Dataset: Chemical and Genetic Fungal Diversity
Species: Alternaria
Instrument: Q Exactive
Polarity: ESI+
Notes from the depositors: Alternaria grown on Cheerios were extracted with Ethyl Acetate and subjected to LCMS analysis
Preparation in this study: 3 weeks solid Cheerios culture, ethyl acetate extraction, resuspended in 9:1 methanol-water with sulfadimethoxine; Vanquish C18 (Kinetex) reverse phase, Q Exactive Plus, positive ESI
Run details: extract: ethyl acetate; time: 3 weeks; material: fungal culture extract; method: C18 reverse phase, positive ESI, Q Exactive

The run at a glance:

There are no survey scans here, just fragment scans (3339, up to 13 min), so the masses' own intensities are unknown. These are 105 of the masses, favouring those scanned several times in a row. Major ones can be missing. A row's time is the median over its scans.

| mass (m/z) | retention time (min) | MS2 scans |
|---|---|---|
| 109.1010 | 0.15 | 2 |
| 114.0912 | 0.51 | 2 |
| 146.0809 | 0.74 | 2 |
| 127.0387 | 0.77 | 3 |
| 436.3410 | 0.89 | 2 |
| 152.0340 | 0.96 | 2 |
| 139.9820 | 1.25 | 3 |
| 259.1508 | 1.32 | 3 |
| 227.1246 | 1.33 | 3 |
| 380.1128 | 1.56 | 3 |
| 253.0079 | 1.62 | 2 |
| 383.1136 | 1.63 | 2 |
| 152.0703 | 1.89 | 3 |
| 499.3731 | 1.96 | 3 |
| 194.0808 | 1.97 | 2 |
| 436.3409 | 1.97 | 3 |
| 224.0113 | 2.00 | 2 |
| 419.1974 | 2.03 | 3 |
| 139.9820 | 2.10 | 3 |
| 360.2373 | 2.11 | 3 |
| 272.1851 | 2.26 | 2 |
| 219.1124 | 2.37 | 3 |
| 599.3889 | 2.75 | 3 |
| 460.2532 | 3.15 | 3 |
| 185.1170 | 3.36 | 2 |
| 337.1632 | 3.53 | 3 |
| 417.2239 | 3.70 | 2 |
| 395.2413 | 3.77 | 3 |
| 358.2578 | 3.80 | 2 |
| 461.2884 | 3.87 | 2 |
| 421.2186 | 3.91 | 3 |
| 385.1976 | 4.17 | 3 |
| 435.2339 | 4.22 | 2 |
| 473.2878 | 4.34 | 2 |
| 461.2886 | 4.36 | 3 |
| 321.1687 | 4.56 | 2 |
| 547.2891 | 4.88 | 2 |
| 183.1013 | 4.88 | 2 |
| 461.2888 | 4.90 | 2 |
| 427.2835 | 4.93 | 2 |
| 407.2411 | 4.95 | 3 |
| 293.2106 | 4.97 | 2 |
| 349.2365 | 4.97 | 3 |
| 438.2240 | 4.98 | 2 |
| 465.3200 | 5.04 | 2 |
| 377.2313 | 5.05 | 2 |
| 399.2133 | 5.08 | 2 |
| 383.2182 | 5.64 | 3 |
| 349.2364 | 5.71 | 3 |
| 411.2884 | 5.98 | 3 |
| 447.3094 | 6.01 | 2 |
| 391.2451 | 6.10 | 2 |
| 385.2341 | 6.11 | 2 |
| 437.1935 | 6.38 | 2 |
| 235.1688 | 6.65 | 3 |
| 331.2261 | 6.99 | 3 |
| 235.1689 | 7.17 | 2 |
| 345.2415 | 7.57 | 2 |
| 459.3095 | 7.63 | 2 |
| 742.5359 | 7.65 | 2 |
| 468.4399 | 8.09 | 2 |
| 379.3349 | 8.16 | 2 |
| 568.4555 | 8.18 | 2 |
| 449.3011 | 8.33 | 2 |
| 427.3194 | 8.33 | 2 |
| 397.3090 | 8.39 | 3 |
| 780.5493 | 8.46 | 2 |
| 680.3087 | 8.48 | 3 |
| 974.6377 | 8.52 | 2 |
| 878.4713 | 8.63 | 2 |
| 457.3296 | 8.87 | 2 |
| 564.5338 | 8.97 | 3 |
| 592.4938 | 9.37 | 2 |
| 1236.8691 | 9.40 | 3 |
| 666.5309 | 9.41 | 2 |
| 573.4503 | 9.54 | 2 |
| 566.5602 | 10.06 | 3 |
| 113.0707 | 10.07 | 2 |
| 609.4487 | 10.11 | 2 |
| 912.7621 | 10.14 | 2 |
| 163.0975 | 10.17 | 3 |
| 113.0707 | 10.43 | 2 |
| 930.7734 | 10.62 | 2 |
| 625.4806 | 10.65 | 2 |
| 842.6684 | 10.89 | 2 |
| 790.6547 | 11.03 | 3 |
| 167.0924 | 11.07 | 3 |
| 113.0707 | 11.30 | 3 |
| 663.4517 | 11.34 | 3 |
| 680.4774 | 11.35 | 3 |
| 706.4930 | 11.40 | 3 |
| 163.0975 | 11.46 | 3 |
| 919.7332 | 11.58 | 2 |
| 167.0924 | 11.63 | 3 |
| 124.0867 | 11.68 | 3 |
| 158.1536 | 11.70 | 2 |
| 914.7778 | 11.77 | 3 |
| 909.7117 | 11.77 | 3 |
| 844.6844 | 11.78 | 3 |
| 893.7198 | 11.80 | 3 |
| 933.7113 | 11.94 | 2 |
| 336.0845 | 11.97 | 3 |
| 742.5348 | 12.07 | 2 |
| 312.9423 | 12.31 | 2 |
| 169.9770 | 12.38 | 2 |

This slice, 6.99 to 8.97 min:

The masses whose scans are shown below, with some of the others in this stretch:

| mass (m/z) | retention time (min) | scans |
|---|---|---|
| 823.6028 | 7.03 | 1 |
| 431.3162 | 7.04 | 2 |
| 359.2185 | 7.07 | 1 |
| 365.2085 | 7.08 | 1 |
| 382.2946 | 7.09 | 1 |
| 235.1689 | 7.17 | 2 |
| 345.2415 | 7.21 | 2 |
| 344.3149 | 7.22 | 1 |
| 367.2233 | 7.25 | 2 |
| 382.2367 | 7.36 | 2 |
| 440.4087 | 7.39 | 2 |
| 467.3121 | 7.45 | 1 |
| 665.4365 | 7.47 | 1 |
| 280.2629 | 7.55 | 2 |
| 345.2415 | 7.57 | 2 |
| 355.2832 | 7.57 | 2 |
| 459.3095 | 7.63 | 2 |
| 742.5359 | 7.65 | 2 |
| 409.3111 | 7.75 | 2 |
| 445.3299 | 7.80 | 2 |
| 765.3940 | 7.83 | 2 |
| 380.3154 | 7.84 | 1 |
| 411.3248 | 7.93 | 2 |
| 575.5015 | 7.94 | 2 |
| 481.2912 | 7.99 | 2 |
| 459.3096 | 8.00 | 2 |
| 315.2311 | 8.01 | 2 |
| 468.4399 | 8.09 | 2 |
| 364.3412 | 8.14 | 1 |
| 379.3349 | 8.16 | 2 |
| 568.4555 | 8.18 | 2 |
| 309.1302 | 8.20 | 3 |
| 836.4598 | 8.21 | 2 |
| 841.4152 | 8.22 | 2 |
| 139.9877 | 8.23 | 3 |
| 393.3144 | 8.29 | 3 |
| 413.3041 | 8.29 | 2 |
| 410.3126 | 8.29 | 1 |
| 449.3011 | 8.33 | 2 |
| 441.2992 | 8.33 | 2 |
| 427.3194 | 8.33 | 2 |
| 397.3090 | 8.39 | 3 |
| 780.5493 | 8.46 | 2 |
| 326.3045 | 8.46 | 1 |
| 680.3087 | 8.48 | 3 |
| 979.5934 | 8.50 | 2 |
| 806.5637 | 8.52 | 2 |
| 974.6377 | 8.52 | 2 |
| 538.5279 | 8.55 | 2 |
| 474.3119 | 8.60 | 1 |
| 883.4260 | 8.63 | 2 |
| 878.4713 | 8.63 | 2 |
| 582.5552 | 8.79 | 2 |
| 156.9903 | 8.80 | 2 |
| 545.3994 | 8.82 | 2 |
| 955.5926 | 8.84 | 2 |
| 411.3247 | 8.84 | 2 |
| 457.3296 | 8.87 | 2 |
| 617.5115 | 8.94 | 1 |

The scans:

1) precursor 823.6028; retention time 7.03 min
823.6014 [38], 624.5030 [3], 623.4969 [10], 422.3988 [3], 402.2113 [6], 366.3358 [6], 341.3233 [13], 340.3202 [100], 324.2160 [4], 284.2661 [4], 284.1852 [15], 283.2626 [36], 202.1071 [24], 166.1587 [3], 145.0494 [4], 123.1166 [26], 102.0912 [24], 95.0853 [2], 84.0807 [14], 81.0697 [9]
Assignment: Small ions: 123.1166 C9H15+, 102.0912 C5H12NO+, 84.0807 C5H10N+, 81.0697 C6H9+.

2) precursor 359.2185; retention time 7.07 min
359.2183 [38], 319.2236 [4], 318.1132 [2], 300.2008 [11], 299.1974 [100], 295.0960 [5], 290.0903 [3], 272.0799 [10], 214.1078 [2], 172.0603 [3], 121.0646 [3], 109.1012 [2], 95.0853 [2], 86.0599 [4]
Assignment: Ion C20H32NaO4+, likely [M+Na]+ of C20H32O4; structure open. (p = 0.97).
Candidates for C20H32O4 [M+Na]+, with the chance of each: 8-acetyloxyoctadeca-9,12,15-trienoic acid, CCC=CCC=CCC=CC(CCCCCCC(=O)O)OC(C)=O, p=15%; CC(=O)OC1(C)CCC2C3CCC(CC(=O)O)C(C)C3CCC21C, p=8%; 9-acetyloxyoctadeca-10,12,15-trienoic acid, CCC=CCC=CC=CC(CCCCCCCC(=O)O)OC(C)=O, p=8%; CC(=O)OC1CC(C)C2(CCCC(=O)O2)C2(C)CCCC(C)(C)C12, p=4%; something else, p=65%

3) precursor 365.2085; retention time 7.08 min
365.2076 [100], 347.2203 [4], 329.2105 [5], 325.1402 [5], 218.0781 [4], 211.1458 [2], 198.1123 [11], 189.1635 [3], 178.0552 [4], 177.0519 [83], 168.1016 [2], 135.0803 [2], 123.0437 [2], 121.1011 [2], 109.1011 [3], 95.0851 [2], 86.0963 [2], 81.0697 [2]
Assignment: Assigned ions: 329.2105 C21H29O3+, 177.0519 C8H10NaO3+. Ion C22H30NaO3+, likely [M+Na]+ of C22H30O3; structure open. (p = 0.78)

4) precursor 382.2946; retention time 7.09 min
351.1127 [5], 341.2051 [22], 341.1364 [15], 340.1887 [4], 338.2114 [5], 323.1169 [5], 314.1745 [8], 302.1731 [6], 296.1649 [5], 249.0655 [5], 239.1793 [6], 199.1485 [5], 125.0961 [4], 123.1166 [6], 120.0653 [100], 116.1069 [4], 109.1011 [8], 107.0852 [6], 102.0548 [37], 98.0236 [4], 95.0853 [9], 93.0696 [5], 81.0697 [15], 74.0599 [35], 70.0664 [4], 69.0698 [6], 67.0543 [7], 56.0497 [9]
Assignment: Fragment formulas: 120.0653 C4H10NO3+, 102.0548 C4H8NO2+, 95.0853 C7H11+, 81.0697 C6H9+, 74.0599 C3H8NO+, 56.0497 C3H6N+. Ion formula C22H40NO4+; adduct and structure open. (p = 1.00)

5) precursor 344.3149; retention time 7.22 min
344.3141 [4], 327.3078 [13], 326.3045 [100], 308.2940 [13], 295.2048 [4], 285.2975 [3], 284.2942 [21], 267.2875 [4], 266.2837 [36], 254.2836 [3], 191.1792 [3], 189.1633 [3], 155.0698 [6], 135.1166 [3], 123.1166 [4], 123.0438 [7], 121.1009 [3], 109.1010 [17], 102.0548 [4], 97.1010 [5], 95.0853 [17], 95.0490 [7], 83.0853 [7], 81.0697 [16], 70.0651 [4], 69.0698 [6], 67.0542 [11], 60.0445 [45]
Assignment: Fragment formulas: 326.3045 C20H40NO2+, 60.0445 C2H6NO+. [M+H]+ of Cer 20:0;O2, C20H41NO3. (p = 0.91)

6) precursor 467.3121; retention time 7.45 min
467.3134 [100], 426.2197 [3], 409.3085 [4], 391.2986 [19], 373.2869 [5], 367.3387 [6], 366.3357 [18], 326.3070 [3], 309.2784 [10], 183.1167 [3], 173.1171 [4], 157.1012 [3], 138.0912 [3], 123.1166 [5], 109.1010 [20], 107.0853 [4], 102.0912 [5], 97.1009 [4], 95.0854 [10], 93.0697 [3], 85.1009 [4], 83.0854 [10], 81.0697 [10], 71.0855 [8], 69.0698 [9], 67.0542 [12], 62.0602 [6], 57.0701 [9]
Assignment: Ion formula C28H44NaO4+; adduct and structure open. This ion alone may not settle the call. (p = 0.94)

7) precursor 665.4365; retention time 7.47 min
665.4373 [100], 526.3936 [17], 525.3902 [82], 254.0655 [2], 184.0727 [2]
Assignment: Ion formula C39H62NaO7+; adduct and structure open. This ion alone may not settle the call. (p = 0.94)

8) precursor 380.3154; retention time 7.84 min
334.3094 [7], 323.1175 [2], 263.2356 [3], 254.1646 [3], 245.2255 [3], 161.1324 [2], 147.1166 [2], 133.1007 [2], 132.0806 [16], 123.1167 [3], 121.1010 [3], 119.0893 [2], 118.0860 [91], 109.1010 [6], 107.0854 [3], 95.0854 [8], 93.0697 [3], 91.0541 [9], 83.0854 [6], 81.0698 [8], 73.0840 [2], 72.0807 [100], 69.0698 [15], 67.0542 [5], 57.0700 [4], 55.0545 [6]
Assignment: Fragment formulas: 132.0806 C9H10N+, 118.0860 C5H12NO2+, 72.0807 C4H10N+, 69.0698 C5H9+. Ion C23H42NO3+, likely [M+H]+ of C23H41NO3; structure open. (p = 0.95) Class: Carboxylic acids and derivatives.

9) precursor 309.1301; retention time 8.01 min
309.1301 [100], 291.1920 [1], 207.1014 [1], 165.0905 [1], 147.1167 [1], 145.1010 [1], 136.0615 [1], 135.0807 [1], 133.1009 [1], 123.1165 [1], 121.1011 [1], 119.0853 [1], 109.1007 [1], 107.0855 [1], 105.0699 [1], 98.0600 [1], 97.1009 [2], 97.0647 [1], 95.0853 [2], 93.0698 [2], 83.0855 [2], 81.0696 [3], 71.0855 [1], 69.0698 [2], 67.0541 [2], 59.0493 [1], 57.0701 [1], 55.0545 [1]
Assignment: Fragment formulas: 83.0855 C6H11+, 81.0696 C6H9+, 69.0698 C5H9+. Ion C14H22NaO6+, likely [M+Na]+ of C14H22O6; structure open. (p = 0.73)

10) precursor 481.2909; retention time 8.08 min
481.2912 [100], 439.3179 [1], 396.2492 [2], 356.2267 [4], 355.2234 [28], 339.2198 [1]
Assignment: Ion C28H42NaO5+, likely [M+Na]+ of C28H42O5; structure open. (p = 0.84)

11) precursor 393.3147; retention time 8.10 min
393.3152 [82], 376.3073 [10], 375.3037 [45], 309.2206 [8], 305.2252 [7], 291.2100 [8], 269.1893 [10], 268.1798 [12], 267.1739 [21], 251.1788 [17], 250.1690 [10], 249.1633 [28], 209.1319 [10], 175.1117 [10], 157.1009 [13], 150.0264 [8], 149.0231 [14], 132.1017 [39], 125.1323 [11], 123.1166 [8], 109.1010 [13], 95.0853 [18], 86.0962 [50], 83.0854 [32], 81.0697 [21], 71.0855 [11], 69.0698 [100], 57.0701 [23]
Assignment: Mass differences fit H2O to 375.3037. Small ions: 132.1017 C6H14NO2+, 86.0962 C5H12N+, 83.0854 C6H11+, 69.0698 C5H9+, 57.0701 C4H9+. Commonly read as 86.0962 (leucine or isoleucine immonium), though other structures fit.

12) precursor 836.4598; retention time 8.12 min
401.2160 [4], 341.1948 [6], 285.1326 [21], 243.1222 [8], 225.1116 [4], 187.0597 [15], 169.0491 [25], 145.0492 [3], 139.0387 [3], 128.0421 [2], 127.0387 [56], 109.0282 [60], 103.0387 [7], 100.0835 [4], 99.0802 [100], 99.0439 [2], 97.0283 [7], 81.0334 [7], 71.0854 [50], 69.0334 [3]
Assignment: Small ions: 169.0491 C8H9O4+, 127.0387 C6H7O3+, 109.0282 C6H5O2+, 99.0802 C6H11O+, 71.0854 C5H11+.

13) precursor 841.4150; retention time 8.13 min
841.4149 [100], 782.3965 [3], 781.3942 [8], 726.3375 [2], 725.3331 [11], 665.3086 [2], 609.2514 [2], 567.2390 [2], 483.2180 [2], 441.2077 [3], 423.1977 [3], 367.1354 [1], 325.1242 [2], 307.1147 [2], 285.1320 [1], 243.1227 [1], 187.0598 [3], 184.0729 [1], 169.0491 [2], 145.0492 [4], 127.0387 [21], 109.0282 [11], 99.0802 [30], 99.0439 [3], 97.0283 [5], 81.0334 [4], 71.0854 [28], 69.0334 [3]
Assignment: Fragments: 99.0802 C6H11O+, 71.0854 C5H11+. Ion formula probably C40H66NaO17+. (p = 0.64)

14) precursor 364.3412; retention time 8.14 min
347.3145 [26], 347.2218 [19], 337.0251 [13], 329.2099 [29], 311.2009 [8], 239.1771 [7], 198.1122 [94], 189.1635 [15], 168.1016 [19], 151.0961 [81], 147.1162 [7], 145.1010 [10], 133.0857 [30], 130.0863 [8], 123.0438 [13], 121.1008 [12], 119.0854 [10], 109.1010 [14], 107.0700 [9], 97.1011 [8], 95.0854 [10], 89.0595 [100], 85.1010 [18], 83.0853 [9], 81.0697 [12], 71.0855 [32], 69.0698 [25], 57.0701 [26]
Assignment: Ion C20H46NO4+, likely [M+NH4]+ of C20H42O4; structure open. (p = 0.93).
Candidates for C20H42O4 [M+NH4]+, with the chance of each: 2-[2-(2-tetradecoxyethoxy)ethoxy]ethanol, CCCCCCCCCCCCCCOCCOCCOCCO, p=44%; something else, p=56%

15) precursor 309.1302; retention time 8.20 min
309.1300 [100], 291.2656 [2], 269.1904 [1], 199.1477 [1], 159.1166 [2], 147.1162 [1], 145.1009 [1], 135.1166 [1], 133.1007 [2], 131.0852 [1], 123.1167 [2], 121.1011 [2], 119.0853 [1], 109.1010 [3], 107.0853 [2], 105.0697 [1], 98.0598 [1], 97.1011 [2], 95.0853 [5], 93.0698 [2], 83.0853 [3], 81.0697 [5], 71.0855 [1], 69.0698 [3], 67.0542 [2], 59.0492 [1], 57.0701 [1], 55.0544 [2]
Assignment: Peaks explained: 95.0853 C7H11+, 81.0697 C6H9+. Ion formula probably C14H22NaO6+. (p = 0.56)

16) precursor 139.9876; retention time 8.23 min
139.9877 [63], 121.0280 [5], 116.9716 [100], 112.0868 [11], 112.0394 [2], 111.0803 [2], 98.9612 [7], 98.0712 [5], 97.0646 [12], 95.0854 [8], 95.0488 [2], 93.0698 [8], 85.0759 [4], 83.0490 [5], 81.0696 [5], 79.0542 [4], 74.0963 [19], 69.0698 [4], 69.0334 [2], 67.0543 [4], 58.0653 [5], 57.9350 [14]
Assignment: Reads as inorganic or metal-containing ion. (p = 0.80)

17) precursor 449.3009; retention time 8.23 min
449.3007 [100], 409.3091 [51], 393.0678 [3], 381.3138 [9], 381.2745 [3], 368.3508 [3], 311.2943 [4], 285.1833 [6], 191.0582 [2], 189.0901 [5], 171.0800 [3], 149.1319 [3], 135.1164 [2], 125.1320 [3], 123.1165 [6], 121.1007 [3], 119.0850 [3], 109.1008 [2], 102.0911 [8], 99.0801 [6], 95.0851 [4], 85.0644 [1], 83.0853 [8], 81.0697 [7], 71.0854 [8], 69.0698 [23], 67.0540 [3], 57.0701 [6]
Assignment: Ion C28H42NaO3+, likely [M+Na]+ of C28H42O3; structure open. This ion alone may not settle the call. (p = 0.74)

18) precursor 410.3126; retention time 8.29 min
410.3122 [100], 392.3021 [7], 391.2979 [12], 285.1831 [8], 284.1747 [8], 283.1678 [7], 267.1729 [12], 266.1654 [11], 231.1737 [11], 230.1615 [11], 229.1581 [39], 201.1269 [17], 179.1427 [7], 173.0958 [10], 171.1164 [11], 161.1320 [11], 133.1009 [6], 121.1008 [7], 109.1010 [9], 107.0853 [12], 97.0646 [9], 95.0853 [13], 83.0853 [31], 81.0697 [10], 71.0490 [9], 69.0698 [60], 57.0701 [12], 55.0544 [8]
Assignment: Ion formula probably C28H41O2+. The selected precursor is its M+1 isotope peak. (p = 0.84)

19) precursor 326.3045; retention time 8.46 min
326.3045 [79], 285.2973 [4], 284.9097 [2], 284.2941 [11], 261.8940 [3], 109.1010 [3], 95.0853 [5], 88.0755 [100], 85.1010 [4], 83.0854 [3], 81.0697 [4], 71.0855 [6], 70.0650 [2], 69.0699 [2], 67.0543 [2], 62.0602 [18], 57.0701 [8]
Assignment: Assigned ions: 88.0755 C4H10NO+, 62.0602 C2H8NO+. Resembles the [M+H]+ spectrum of Palmitoylethanolamide (CCCCCCCCCCCCCCCC(=O)NCCO, m/z 300.2897); the precursor differs by +C2H2. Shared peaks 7, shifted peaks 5. Likely C20H39NO2, observed as [M+H]+. The scaffold is a hypothesis.

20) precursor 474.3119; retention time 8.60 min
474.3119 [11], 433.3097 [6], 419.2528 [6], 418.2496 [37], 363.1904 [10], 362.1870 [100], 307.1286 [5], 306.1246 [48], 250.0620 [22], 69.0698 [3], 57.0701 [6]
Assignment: Ion formula probably C28H45NO3P+. (p = 0.72).
Candidates for C28H44NO3P [M+H]+, with the chance of each: CC(C)(C)c1ccc(OP(N)(=O)Oc2ccc(C(C)(C)C)cc2C(C)(C)C)c(C(C)(C)C)c1 (in silico), p=18%; something else, p=82%

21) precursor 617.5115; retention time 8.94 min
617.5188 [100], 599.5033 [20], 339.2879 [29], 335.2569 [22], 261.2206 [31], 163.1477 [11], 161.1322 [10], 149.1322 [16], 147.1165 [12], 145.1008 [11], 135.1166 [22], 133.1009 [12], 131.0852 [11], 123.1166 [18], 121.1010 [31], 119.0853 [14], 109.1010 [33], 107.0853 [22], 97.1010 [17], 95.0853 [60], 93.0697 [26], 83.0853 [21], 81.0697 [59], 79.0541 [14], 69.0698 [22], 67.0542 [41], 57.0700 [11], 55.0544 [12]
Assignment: Peaks explained: 109.1010 C8H13+, 95.0853 C7H11+, 81.0697 C6H9+, 67.0542 C5H7+. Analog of DG 36:6; mass difference +4.0313, +H4. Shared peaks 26, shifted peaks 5. Formula C39H68O5, [M+H]+. Treat the relationship as a lead only.

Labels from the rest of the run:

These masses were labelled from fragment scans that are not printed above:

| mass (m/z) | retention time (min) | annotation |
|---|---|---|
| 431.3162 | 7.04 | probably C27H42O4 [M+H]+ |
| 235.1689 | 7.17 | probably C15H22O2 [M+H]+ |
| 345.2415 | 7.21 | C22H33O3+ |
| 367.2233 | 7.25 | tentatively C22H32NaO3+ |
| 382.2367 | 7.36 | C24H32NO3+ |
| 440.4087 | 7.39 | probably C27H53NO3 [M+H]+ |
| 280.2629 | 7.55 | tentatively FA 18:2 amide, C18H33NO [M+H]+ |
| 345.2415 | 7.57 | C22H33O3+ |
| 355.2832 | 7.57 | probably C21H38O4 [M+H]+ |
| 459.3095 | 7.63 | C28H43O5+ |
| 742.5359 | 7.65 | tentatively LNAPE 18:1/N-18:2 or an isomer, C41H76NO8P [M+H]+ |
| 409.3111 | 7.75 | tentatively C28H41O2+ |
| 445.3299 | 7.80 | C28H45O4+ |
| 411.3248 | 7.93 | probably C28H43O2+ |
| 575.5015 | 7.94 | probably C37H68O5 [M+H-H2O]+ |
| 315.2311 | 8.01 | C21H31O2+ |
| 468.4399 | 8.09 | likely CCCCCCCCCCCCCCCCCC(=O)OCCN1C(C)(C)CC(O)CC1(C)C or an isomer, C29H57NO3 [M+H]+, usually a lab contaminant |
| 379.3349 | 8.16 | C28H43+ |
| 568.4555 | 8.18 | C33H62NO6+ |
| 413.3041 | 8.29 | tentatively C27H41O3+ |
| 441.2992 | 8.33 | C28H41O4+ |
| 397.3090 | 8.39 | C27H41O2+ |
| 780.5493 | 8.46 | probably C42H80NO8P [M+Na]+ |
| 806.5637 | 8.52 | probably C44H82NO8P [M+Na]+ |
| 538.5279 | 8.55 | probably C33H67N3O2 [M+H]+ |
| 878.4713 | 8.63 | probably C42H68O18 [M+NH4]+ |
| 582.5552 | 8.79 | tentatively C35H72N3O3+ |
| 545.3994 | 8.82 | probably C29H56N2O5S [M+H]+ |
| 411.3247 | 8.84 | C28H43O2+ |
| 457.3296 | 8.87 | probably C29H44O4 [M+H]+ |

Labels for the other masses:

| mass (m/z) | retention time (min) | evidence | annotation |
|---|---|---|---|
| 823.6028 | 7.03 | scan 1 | not assigned |
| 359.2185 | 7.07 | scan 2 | probably C20H32O4 [M+Na]+ |
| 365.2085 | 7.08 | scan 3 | probably C22H30O3 [M+Na]+ |
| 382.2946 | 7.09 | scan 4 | C22H40NO4+ |
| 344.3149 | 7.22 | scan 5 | Cer 20:0;O2, C20H41NO3 [M+H]+ |
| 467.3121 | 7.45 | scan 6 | probably C28H44NaO4+ |
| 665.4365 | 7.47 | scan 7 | probably C39H62NaO7+ |
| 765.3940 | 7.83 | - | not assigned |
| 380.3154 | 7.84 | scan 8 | probably C23H41NO3 [M+H]+ |
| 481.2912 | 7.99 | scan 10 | probably C28H42O5 [M+Na]+ |
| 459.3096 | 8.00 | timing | probably [M+H]+ of the molecule that gives 481.2912 (C28H42O5) |
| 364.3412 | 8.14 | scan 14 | probably C20H42O4 [M+NH4]+ |
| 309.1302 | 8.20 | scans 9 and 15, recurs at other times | probably C14H22O6 [M+Na]+ (perhaps background, or a peak's tail) |
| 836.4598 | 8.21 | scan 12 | not assigned |
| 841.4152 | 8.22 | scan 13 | tentatively C40H66NaO17+ |
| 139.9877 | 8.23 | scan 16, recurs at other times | probably an inorganic or metal-containing ion (perhaps background, or a peak's tail) |
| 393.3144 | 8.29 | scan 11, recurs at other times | not assigned (perhaps background, or a peak's tail) |
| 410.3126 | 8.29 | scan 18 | perhaps an isotope peak of C28H41O2+ |
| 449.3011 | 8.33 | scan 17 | probably C28H42O3 [M+Na]+ |
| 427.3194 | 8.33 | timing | probably [M+H]+ of the molecule that gives 449.3011 (C28H42O3) |
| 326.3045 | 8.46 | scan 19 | probably C20H39NO2 [M+H]+ |
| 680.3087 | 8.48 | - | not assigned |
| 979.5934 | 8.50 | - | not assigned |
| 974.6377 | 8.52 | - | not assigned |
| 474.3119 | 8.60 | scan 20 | tentatively C28H45NO3P+ |
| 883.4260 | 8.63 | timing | probably [M+Na]+ of the molecule that gives 878.4713 (C42H68O18) |
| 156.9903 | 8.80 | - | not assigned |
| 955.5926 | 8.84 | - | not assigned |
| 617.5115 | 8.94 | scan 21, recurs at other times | probably C39H68O5 [M+H]+ (perhaps background, or a peak's tail) |

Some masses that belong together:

- At 7.99 min, 2 masses probably come from one molecule, C28H42O5: 481.2912 [M+Na]+ and 459.3096 [M+H]+.
- At 8.33 min, 2 masses probably come from one molecule, C28H42O3: 449.3011 [M+Na]+ and 427.3194 [M+H]+.
- At 8.63 min, 2 masses probably come from one molecule, C42H68O18: 878.4713 [M+NH4]+ and 883.4260 [M+Na]+.